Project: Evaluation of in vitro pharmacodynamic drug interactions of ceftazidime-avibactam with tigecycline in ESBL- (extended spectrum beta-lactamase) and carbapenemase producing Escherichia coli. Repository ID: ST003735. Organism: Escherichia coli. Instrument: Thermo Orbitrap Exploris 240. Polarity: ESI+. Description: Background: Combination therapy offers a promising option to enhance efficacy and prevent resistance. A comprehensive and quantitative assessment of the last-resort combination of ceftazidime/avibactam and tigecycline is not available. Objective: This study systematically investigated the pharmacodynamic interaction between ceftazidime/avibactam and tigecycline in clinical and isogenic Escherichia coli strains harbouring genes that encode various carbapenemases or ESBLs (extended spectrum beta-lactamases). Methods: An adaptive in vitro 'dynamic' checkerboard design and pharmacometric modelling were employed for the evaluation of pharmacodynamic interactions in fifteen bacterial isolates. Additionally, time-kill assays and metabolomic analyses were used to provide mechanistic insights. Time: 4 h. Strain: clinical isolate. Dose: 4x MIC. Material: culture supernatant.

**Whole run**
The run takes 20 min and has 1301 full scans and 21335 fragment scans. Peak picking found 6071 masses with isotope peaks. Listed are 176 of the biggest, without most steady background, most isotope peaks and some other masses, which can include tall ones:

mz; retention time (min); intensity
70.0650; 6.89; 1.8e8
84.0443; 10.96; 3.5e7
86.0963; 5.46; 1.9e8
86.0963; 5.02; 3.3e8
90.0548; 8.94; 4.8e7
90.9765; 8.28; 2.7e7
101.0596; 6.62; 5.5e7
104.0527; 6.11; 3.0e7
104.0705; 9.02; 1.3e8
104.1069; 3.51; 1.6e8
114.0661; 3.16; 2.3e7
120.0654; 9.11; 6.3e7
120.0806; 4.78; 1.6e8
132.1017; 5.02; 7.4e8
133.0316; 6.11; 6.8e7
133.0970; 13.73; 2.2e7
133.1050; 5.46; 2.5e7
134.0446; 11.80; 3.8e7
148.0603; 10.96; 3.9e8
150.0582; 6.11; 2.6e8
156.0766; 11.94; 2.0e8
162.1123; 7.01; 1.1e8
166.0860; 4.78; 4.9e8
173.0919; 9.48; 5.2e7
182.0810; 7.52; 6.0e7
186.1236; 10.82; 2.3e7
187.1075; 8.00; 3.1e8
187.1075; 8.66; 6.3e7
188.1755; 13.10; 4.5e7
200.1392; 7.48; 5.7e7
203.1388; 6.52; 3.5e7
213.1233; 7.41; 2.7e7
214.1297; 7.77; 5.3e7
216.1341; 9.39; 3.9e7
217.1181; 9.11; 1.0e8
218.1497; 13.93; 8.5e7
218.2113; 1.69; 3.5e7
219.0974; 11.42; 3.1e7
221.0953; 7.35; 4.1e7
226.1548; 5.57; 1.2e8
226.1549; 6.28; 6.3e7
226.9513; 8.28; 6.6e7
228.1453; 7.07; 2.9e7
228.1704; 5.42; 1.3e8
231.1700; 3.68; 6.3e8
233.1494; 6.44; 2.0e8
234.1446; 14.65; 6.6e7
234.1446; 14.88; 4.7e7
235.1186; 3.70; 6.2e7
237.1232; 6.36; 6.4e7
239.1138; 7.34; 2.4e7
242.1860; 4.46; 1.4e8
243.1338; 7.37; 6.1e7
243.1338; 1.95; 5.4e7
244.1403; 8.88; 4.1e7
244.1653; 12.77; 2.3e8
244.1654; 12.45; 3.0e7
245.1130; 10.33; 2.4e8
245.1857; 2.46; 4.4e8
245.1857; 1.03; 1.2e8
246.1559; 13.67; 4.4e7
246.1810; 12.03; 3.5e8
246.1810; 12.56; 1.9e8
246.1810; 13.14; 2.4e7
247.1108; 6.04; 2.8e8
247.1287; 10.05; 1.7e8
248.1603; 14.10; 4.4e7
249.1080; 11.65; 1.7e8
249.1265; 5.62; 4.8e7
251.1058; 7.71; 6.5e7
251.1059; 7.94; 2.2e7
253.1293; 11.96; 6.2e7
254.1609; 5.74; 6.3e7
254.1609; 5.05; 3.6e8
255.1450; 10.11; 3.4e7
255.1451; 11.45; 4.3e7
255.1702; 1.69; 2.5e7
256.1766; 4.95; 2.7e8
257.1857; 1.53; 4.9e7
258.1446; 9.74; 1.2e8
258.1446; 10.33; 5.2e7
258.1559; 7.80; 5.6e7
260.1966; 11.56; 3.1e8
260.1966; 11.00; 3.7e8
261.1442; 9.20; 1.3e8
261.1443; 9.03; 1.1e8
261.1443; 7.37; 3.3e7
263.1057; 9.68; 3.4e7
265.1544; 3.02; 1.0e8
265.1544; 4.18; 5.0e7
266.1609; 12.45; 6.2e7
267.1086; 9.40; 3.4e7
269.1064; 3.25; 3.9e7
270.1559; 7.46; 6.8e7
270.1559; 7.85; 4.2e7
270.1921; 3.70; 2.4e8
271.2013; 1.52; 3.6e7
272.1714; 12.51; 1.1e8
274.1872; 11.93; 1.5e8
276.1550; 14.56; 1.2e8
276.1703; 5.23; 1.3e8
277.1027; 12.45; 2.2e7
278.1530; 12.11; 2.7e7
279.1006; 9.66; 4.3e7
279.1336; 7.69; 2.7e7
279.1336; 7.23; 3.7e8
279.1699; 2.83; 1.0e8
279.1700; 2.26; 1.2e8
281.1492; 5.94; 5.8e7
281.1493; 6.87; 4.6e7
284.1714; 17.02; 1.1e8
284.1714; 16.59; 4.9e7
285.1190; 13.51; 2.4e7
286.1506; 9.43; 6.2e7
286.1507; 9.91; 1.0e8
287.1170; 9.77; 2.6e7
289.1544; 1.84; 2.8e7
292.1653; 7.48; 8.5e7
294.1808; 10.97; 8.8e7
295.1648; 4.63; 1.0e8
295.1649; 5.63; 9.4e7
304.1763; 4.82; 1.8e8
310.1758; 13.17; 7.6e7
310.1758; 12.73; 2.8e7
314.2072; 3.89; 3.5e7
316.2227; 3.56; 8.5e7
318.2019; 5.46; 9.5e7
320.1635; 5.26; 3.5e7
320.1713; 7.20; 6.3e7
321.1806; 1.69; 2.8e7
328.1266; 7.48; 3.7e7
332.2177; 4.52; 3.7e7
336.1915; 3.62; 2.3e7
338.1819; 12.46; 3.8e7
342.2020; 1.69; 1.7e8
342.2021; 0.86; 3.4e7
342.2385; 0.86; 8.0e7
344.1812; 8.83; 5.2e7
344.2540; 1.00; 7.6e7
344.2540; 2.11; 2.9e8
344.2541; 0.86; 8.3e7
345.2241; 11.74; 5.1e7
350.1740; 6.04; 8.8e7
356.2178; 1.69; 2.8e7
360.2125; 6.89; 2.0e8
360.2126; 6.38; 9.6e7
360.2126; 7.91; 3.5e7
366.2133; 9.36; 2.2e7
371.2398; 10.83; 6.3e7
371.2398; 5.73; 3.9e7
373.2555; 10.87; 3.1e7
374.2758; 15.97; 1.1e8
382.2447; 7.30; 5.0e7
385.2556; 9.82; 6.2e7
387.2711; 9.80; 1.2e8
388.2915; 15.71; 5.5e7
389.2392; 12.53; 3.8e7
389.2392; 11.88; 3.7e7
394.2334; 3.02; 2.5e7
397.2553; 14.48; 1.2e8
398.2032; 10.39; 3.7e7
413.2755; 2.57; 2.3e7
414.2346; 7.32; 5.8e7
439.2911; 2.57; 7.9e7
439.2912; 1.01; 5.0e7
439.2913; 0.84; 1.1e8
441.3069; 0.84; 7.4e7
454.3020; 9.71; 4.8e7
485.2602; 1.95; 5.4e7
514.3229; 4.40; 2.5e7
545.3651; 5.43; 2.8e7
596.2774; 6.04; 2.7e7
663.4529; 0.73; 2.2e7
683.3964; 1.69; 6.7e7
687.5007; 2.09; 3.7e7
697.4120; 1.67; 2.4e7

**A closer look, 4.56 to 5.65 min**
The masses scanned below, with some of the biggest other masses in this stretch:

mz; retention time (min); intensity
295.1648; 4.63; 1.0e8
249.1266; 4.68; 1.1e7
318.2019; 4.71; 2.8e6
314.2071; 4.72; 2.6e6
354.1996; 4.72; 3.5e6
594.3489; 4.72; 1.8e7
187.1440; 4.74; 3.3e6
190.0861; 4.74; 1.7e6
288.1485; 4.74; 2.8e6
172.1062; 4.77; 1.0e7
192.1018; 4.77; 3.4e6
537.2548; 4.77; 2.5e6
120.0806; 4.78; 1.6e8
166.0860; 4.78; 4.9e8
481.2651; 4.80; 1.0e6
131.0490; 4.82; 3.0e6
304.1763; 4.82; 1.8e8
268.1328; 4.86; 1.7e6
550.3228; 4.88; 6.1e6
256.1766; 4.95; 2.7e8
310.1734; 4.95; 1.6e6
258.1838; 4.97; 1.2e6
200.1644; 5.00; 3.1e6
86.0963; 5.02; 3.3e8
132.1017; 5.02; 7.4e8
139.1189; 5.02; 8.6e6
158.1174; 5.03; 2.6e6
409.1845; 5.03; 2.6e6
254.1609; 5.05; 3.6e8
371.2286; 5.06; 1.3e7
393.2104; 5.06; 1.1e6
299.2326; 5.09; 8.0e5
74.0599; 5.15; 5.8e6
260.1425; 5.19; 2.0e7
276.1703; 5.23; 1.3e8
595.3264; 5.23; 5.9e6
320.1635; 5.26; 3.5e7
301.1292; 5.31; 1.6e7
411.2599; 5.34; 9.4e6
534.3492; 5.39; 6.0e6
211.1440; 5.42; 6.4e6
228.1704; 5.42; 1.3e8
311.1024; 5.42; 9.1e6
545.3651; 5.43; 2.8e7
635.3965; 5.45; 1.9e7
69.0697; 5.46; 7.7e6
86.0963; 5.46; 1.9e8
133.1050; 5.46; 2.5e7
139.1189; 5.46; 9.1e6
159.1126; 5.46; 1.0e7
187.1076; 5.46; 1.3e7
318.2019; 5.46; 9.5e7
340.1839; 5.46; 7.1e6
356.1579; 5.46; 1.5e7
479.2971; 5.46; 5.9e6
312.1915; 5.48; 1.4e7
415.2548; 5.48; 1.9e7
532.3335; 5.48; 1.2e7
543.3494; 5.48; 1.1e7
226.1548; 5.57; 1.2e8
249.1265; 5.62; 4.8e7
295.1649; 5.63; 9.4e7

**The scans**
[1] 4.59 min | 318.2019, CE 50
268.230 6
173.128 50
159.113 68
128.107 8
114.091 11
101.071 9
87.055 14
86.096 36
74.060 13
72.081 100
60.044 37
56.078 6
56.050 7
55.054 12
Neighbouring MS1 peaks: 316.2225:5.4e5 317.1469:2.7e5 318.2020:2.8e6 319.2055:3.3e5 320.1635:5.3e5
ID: C14H28N3O5+; most likely C14H27N3O5 as [M+H]+. No structure assigned. Likely class: Carboxylic acids and derivatives.
Peak assignments: 55.054 C4H7+; 56.050 C3H6N+; 60.044 C2H6NO+; 72.081 C4H10N+; 74.060 C3H8NO+; 86.096 C5H12N+; 87.055 C3H7N2O+; 101.071 C4H9N2O+; 114.091 C6H12NO+; 128.107 C7H14NO+; 159.113 C7H15N2O2+; 173.128 C8H17N2O2+
Chance of each structure for C14H27N3O5 [M+H]+: Ser-Val-Leu, CC(C)CC(NC(=O)C(NC(=O)C(N)CO)C(C)C)C(=O)O, p=0.12; Ser-Leu-Val, CC(C)CC(NC(=O)C(N)CO)C(=O)NC(C(=O)O)C(C)C, p=0.06; Ser-Val-Ile, CCC(C)C(NC(=O)C(NC(=O)C(N)CO)C(C)C)C(=O)O, p=0.04; something else, p=0.78

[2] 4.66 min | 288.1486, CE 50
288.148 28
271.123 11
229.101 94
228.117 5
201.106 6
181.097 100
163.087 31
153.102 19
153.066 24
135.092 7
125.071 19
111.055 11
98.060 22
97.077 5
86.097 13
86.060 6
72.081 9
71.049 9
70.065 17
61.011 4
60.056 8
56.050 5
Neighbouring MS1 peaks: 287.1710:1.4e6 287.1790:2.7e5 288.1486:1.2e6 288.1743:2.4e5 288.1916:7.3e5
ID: C11H22N5O2S+; most likely C11H21N5O2S as [M+H]+. No structure assigned. Likely class: Carboximidic acids and derivatives.
Peak assignments: 56.050 C3H6N+; 61.011 C2H5S+; 70.065 C4H8N+; 71.049 C4H7O+; 72.081 C4H10N+; 86.060 C4H8NO+; 86.097 C5H12N+; 97.077 C5H9N2+; 98.060 C5H8NO+; 111.055 C5H7N2O+; 125.071 C6H9N2O+; 135.092 C8H11N2+; 153.066 C7H9N2O2+; 153.102 C8H13N2O+; 163.087 C9H11N2O+; 181.097 C9H13N2O2+; 201.106 C9H17N2OS+ (C2H5N3O lost); 228.117 C10H18N3OS+ (CH4N2O lost); 229.101 C10H17N2O2S+ (CH5N3 lost); 271.123 C11H19N4O2S+ (NH3 lost); 288.148 precursor
Chance of each structure for C11H21N5O2S [M+H]+: CSCCC1NC(=O)C(CCCNC(=N)N)NC1=O (in silico), p=0.22; something else, p=0.78

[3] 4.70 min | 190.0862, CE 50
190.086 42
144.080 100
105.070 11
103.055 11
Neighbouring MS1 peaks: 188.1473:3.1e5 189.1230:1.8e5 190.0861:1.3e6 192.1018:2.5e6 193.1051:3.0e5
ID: C11H12NO2+; most likely C11H11NO2 as [M+H]+. No structure assigned.
Peak assignments: 103.055 C8H7+ (C3H5NO2 lost); 105.070 C8H9+ (C3H3NO2 lost); 144.080 C10H10N+ (CH2O2 lost); 190.086 precursor

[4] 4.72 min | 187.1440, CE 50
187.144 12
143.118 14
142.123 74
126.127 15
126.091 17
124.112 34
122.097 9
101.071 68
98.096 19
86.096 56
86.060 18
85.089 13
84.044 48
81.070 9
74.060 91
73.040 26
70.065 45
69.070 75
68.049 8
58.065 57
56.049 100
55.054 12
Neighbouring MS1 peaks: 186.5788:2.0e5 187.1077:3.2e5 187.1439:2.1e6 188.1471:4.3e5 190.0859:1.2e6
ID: The ion is C9H19N2O2+.
Peak assignments: 55.054 C4H7+; 56.049 C3H6N+; 58.065 C3H8N+; 68.049 C4H6N+; 69.070 C5H9+; 70.065 C4H8N+; 73.040 C2H5N2O+; 74.060 C3H8NO+; 81.070 C6H9+; 84.044 C4H6NO+; 86.060 C4H8NO+; 86.096 C5H12N+; 98.096 C6H12N+ (C3H7NO2 lost); 101.071 C4H9N2O+ (C5H10O lost); 122.097 C8H12N+; 124.112 C8H14N+ (CH5NO2 lost); 126.091 C7H12NO+ (C2H7NO lost); 126.127 C8H16N+ (CH3NO2 lost); 142.123 C8H16NO+ (CH3NO lost); 143.118 C7H15N2O+ (C2H4O lost); 187.144 precursor

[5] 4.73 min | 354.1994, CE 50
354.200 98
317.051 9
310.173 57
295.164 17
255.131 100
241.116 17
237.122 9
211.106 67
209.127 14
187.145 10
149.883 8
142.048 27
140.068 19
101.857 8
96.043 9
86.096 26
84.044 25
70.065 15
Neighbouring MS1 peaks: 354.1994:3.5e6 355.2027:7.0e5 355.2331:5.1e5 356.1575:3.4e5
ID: C15H29N3NaO5+; most likely C15H29N3O5 as [M+Na]+. No structure assigned.
Peak assignments: 70.065 C4H8N+; 84.044 C4H6NO+; 86.096 C5H12N+; 96.043 C3H7NNaO+; 140.068 C5H11NNaO2+; 142.048 C4H9NNaO3+; 209.127 C9H18N2NaO2+; 211.106 C8H16N2NaO3+; 237.122 C12H17N2O3+; 241.116 C9H18N2NaO4+; 255.131 C10H20N2NaO4+ (C5H9NO lost); 310.173 C13H25N3NaO4+ (C2H4O lost); 354.200 precursor

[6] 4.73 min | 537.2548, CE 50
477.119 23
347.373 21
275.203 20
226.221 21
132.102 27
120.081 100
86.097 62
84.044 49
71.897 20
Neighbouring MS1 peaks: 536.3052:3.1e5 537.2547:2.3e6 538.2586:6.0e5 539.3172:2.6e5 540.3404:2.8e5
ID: C25H37N4O9+; most likely C25H36N4O9 as [M+H]+. No structure assigned. Likely class: Polypeptides.
Peak assignments: 84.044 C4H6NO+; 86.097 C5H12N+; 120.081 C8H10N+; 132.102 C6H14NO2+
Chance of each structure for C25H36N4O9 [M+H]+: CCC(C)C(NC(=O)C(CCC(=O)O)NC(=O)C(CCC(=O)O)NC(=O)C(N)Cc1ccccc1)C(=O)O, p=0.12; something else, p=0.88

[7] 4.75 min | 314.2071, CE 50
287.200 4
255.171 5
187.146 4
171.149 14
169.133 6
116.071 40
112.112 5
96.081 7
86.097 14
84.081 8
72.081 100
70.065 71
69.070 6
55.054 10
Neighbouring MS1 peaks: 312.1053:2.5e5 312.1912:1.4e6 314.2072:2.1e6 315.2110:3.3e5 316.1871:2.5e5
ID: C15H28N3O4+; most likely C15H27N3O4 as [M+H]+. No structure assigned. Likely class: Carboxylic acids and derivatives.
Peak assignments: 55.054 C4H7+; 69.070 C5H9+; 70.065 C4H8N+; 72.081 C4H10N+; 84.081 C5H10N+; 86.097 C5H12N+; 96.081 C6H10N+; 112.112 C7H14N+; 116.071 C5H10NO2+; 169.133 C9H17N2O+; 171.149 C9H19N2O+
Chance of each structure for C15H27N3O4 [M+H]+: Val-Val-Pro, CC(C)C(N)C(=O)NC(C(=O)N1CCCC1C(=O)O)C(C)C, p=0.45; something else, p=0.55

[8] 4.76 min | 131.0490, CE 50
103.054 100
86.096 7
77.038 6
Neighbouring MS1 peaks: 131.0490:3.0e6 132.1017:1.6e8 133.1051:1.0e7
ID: The ion is C9H7O+.
Peak assignments: 77.038 C6H5+ (C3H2O lost); 103.054 C8H7+ (CO lost)

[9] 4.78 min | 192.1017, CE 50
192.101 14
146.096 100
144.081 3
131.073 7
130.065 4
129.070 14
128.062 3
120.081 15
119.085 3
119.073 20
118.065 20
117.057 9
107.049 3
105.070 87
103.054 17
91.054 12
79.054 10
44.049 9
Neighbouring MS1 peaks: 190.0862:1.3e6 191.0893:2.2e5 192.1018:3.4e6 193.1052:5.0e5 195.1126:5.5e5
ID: The ion is C11H14NO2+.
Peak assignments: 44.049 C2H6N+; 79.054 C6H7+; 91.054 C7H7+; 103.054 C8H7+ (C3H7NO2 lost); 105.070 C8H9+ (C3H5NO2 lost); 118.065 C8H8N+ (C3H6O2 lost); 119.073 C8H9N+•; 120.081 C8H10N+ (C3H4O2 lost); 129.070 C10H9+ (CH5NO2 lost); 130.065 C9H8N+ (C2H6O2 lost); 146.096 C10H12N+ (CH2O2 lost); 192.101 precursor

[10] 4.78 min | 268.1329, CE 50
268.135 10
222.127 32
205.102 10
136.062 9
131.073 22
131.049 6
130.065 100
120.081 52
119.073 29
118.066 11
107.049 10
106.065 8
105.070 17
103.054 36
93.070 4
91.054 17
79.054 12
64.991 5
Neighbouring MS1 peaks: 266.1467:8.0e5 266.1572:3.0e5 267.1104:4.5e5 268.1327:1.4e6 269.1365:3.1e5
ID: The ion is C17H18NO2+. Likely class: Carboxylic acids and derivatives.
Peak assignments: 79.054 C6H7+; 91.054 C7H7+; 93.070 C7H9+; 103.054 C8H7+; 105.070 C8H9+; 106.065 C7H8N+; 107.049 C7H7O+; 118.066 C8H8N+; 119.073 C8H9N+•; 120.081 C8H10N+; 130.065 C9H8N+; 131.049 C9H7O+; 131.073 C9H9N+•; 222.127 C16H16N+ (CH2O2 lost); 268.135 precursor
Chance of each structure: O=C(O)C(Cc1ccccc1)NCC(O)c1ccccc1 as [M+H-H2O]+ (in silico), p=0.17; 2-(1,3-dihydroisoindol-2-yl)-3-phenylpropanoic acid, O=C(O)C(Cc1ccccc1)N1Cc2ccccc2C1 as [M+H]+, p=0.09; something else, p=0.74

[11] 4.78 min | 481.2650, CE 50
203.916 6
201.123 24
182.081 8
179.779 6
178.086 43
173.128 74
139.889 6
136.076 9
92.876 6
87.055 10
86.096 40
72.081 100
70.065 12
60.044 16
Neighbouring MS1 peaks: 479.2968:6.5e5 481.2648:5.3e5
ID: The ion is C23H37N4O7+. Likely class: Polypeptides.
Peak assignments: 60.044 C2H6NO+; 70.065 C4H8N+; 72.081 C4H10N+; 86.096 C5H12N+; 87.055 C3H7N2O+; 136.076 C8H10NO+; 173.128 C8H17N2O2+; 178.086 C10H12NO2+; 182.081 C9H12NO3+; 201.123 C9H17N2O3+

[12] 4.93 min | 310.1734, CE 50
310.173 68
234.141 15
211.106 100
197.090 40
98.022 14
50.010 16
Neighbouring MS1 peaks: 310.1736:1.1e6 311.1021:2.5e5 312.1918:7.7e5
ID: The ion is C13H25N3NaO4+.
Peak assignments: 98.022 C2H5NNaO2+; 197.090 C7H14N2NaO3+; 211.106 C8H16N2NaO3+ (C5H9NO lost); 310.173 precursor

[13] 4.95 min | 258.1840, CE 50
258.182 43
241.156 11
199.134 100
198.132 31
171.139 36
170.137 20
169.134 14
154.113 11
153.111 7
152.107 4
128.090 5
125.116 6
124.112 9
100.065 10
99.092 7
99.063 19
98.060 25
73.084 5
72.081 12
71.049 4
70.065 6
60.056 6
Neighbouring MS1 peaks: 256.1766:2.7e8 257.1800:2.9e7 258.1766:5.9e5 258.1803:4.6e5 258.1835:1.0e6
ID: Low-mass fragments fit 124.112 C8H14N+, 98.060 C5H8NO+, 72.081 C4H10N+, 70.065 C4H8N+. No formula scored well. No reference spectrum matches. The spectrum may be mixed.

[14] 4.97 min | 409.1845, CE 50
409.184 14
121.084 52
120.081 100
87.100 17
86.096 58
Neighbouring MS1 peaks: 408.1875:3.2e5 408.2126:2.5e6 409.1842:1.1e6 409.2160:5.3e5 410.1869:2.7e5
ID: C17H30KN4O5+; most likely C17H30N4O5 as [M+K]+. No structure assigned. Likely class: Polypeptides. Another ion of the same compound would help confirm this.
Peak assignments: 86.096 C5H12N+; 120.081 C8H10N+; 409.184 precursor

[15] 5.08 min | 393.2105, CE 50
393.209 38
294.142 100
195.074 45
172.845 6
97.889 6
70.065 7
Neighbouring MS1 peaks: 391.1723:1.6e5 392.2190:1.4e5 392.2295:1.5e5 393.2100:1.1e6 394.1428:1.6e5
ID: Elutes with scan 14, and the two masses fit one molecule, C17H30N4O5, as [M+K]+ there and [M+Na]+ here. The ion is then C17H30N4NaO5+.
Peak assignments: 70.065 C4H8N+; 195.074 C7H12N2NaO3+; 294.142 C12H21N3NaO4+ (C5H9NO lost); 393.209 precursor
Chance of each structure for C17H30N4O5 [M+Na]+: CC(C)C(NC(=O)C(NC(=O)C1CCCN1C(=O)CN)C(C)C)C(=O)O (in silico), p=0.06; CC(C)C(NC(=O)C(NC(=O)CNC(=O)C1CCCN1)C(C)C)C(=O)O (in silico), p=0.06; CC(C)C(N)C(=O)N1CCCC1C(=O)NCC(=O)NC(C(=O)O)C(C)C, p=0.06; something else, p=0.82

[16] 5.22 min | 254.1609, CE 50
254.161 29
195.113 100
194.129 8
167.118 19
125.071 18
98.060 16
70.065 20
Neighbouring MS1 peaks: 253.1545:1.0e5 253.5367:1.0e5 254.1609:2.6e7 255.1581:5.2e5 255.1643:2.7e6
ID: The ion is C11H20N5O2+. Likely class: Carboxylic acids and derivatives.
Peak assignments: 70.065 C4H8N+; 98.060 C5H8NO+; 125.071 C6H9N2O+; 167.118 C9H15N2O+ (C2H5N3O lost); 194.129 C10H16N3O+ (CH4N2O lost); 195.113 C10H15N2O2+ (CH5N3 lost); 254.161 precursor

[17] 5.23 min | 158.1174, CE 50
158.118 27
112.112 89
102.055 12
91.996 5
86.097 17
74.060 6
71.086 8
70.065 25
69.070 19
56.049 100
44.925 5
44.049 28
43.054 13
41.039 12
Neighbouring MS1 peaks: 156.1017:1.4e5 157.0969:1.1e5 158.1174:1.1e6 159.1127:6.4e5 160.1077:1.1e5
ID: C8H16NO2+; most likely C8H15NO2 as [M+H]+. No structure assigned. Likely class: Carboxylic acids and derivatives.
Peak assignments: 41.039 C3H5+; 43.054 C3H7+; 44.049 C2H6N+; 56.049 C3H6N+; 69.070 C5H9+ (C3H7NO2 lost); 70.065 C4H8N+ (C4H8O2 lost); 71.086 C5H11+ (C3H5NO2 lost); 74.060 C3H8NO+ (C5H8O lost); 86.097 C5H12N+ (C3H4O2 lost); 102.055 C4H8NO2+ (C4H8 lost); 112.112 C7H14N+ (CH2O2 lost); 158.118 precursor
Chance of each structure for C8H15NO2 [M+H]+: 2-(ethenylamino)-4-methylpentanoic acid, C=CNC(CC(C)C)C(=O)O, p=0.15; 2-methyl-4-(2-methylpropyl)-1,3-oxazolidin-5-one, CC(C)CC1NC(C)OC1=O, p=0.09; 2-(pentylideneamino)propanoic acid, CCCCC=NC(C)C(=O)O, p=0.06; C=CNC(C(=O)O)C(C)CC (in silico), p=0.05; something else, p=0.65

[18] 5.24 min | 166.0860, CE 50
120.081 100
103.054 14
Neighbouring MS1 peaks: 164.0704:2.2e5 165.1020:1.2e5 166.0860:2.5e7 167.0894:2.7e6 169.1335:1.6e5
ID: Neutral formula C9H11NO2 ([M+H]+); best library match Phenylalanine, SMILES NC(Cc1ccccc1)C(=O)O. Belongs to Organic acids and derivatives > Carboxylic acids and derivatives.
Peak assignments: 103.054 C8H7+ (CH5NO2 lost); 120.081 C8H10N+ (CH2O2 lost)

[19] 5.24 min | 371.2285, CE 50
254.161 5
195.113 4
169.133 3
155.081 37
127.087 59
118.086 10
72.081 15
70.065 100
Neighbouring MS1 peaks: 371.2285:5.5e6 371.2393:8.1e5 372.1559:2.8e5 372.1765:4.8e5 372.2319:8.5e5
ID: This mass peaks at the same time as that of scan 14, and the two masses fit one molecule, C17H30N4O5, as [M+K]+ there and [M+H]+ here. So this ion is probably C17H31N4O5+.
Peak assignments: 70.065 C4H8N+; 72.081 C4H10N+; 118.086 C5H12NO2+; 127.087 C6H11N2O+; 155.081 C7H11N2O2+; 195.113 C10H15N2O2+
Chance of each structure for C17H30N4O5 [M+H]+: CC(C)C(NC(=O)C(NC(=O)C1CCCN1C(=O)CN)C(C)C)C(=O)O (in silico), p=0.22; something else, p=0.78

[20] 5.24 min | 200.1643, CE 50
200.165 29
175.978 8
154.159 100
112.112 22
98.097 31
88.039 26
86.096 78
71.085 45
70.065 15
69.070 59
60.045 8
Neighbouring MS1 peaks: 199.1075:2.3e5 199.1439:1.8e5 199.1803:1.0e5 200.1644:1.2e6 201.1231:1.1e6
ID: C11H22NO2+; most likely C11H21NO2 as [M+H]+. No structure assigned.
Peak assignments: 60.045 C2H6NO+; 69.070 C5H9+; 70.065 C4H8N+; 71.085 C5H11+; 86.096 C5H12N+; 88.039 C3H6NO2+; 98.097 C6H12N+; 112.112 C7H14N+ (C4H8O2 lost); 154.159 C10H20N+ (CH2O2 lost); 200.165 precursor

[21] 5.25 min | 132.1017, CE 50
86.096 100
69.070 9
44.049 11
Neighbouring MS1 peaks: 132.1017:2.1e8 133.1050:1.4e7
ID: Tentative: Leucine (C6H13NO2, [M+H]+), CC(C)CC(N)C(=O)O, or a close isomer. Alternative with the same formula: Norleucine (CCCCC(N)C(=O)O). Belongs to Carboxylic acids and derivatives.
Peak assignments: 44.049 C2H6N+ (C4H8O2 lost); 69.070 C5H9+ (CH5NO2 lost); 86.096 C5H12N+ (CH2O2 lost)

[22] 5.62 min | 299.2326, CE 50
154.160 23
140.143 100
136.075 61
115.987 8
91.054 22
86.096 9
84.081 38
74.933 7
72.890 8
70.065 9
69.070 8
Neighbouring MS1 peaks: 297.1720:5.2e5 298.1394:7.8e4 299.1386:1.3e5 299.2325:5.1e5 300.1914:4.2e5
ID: C16H31N2O3+; most likely C16H30N2O3 as [M+H]+. No structure assigned. Likely class: Carboxylic acids and derivatives.
Peak assignments: 69.070 C5H9+; 70.065 C4H8N+; 84.081 C5H10N+; 86.096 C5H12N+; 91.054 C7H7+; 136.075 C8H10NO+; 140.143 C9H18N+; 154.160 C10H20N+
Chance of each structure for C16H30N2O3 [M+H]+: CC(C)CC(NC(=O)C(C(C)C)N1CCCCC1)C(=O)O, p=0.07; CCC(C)C(NC(=O)C(C(C)C)N1CCCCC1)C(=O)O (in silico), p=0.07; something else, p=0.86

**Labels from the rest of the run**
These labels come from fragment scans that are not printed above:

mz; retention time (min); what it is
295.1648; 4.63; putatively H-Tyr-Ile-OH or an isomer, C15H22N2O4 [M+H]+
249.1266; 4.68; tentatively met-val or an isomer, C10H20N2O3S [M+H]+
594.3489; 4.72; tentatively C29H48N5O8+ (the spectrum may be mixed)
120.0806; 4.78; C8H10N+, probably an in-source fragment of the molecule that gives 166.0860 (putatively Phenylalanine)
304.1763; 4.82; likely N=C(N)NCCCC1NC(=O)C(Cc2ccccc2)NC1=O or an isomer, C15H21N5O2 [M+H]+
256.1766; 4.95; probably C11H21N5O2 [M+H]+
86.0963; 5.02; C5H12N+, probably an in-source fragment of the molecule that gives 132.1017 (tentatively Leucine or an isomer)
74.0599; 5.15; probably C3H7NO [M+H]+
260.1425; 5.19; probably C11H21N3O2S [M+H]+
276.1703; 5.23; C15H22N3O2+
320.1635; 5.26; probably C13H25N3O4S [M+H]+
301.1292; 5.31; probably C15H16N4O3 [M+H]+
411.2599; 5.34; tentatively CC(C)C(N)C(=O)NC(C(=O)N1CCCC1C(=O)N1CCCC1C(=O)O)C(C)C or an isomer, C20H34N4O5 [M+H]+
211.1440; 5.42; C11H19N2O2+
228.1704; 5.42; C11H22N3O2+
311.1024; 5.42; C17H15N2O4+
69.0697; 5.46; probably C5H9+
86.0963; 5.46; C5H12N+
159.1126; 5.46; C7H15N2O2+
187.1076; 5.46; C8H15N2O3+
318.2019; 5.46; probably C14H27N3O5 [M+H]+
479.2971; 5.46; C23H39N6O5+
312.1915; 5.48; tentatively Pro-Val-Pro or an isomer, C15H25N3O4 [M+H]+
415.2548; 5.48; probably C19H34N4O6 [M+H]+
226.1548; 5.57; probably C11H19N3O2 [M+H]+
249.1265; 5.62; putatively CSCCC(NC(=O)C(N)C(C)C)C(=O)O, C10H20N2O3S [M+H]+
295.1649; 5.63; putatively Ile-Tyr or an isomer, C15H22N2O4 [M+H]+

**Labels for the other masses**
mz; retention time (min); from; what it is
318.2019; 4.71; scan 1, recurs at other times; probably C14H27N3O5 [M+H]+ (perhaps background, or a peak's tail)
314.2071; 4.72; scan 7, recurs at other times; probably C15H27N3O4 [M+H]+ (perhaps background, or a peak's tail)
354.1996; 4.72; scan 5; probably C15H29N3O5 [M+Na]+
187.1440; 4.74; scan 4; C9H19N2O2+
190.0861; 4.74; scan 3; probably C11H11NO2 [M+H]+
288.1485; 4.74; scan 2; probably C11H21N5O2S [M+H]+
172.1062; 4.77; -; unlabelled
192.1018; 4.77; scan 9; C11H14NO2+
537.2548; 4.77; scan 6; probably C25H36N4O9 [M+H]+
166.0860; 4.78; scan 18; putatively Phenylalanine, C9H11NO2 [M+H]+
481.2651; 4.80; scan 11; C23H37N4O7+
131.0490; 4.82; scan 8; C9H7O+
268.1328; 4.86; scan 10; C17H18NO2+
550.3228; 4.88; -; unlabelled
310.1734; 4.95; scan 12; C13H25N3NaO4+
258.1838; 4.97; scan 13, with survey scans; probably an isotope peak of 256.1766
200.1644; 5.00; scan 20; probably C11H21NO2 [M+H]+
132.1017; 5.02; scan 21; tentatively Leucine or an isomer, C6H13NO2 [M+H]+
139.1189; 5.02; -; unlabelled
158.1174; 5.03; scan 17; probably C8H15NO2 [M+H]+
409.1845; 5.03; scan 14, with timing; probably [M+K]+ of the molecule that gives 371.2286 (C17H30N4O5)
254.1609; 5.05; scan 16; C11H20N5O2+
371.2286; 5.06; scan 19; probably C17H30N4O5 [M+H]+
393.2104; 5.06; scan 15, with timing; probably [M+Na]+ of the molecule that gives 371.2286 (C17H30N4O5)
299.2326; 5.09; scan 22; probably C16H30N2O3 [M+H]+
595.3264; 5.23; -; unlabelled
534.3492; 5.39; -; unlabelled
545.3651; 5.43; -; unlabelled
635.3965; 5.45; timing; probably [2M+H]+ of the molecule that gives 318.2019 (C14H27N3O5)
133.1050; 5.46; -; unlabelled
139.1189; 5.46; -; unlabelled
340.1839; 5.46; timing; probably [M+Na]+ of the molecule that gives 318.2019 (C14H27N3O5)
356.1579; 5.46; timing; probably [M+K]+ of the molecule that gives 318.2019 (C14H27N3O5)
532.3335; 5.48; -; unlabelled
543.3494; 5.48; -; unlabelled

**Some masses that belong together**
- At 4.78 min, 2 masses probably come from one molecule, putatively Phenylalanine (C9H11NO2): 166.0860 [M+H]+ and 120.0806 fragment.
- At 5.02 min, 2 masses probably come from one molecule, tentatively Leucine or an isomer (C6H13NO2): 132.1017 [M+H]+ and 86.0963 fragment.
- At 5.06 min, 3 masses probably come from one molecule, C17H30N4O5: 371.2286 [M+H]+, 393.2104 [M+Na]+ and 409.1845 [M+K]+.
- At 5.46 min, 4 masses probably come from one molecule, C14H27N3O5: 318.2019 [M+H]+, 340.1839 [M+Na]+, 356.1579 [M+K]+ and 635.3965 [2M+H]+.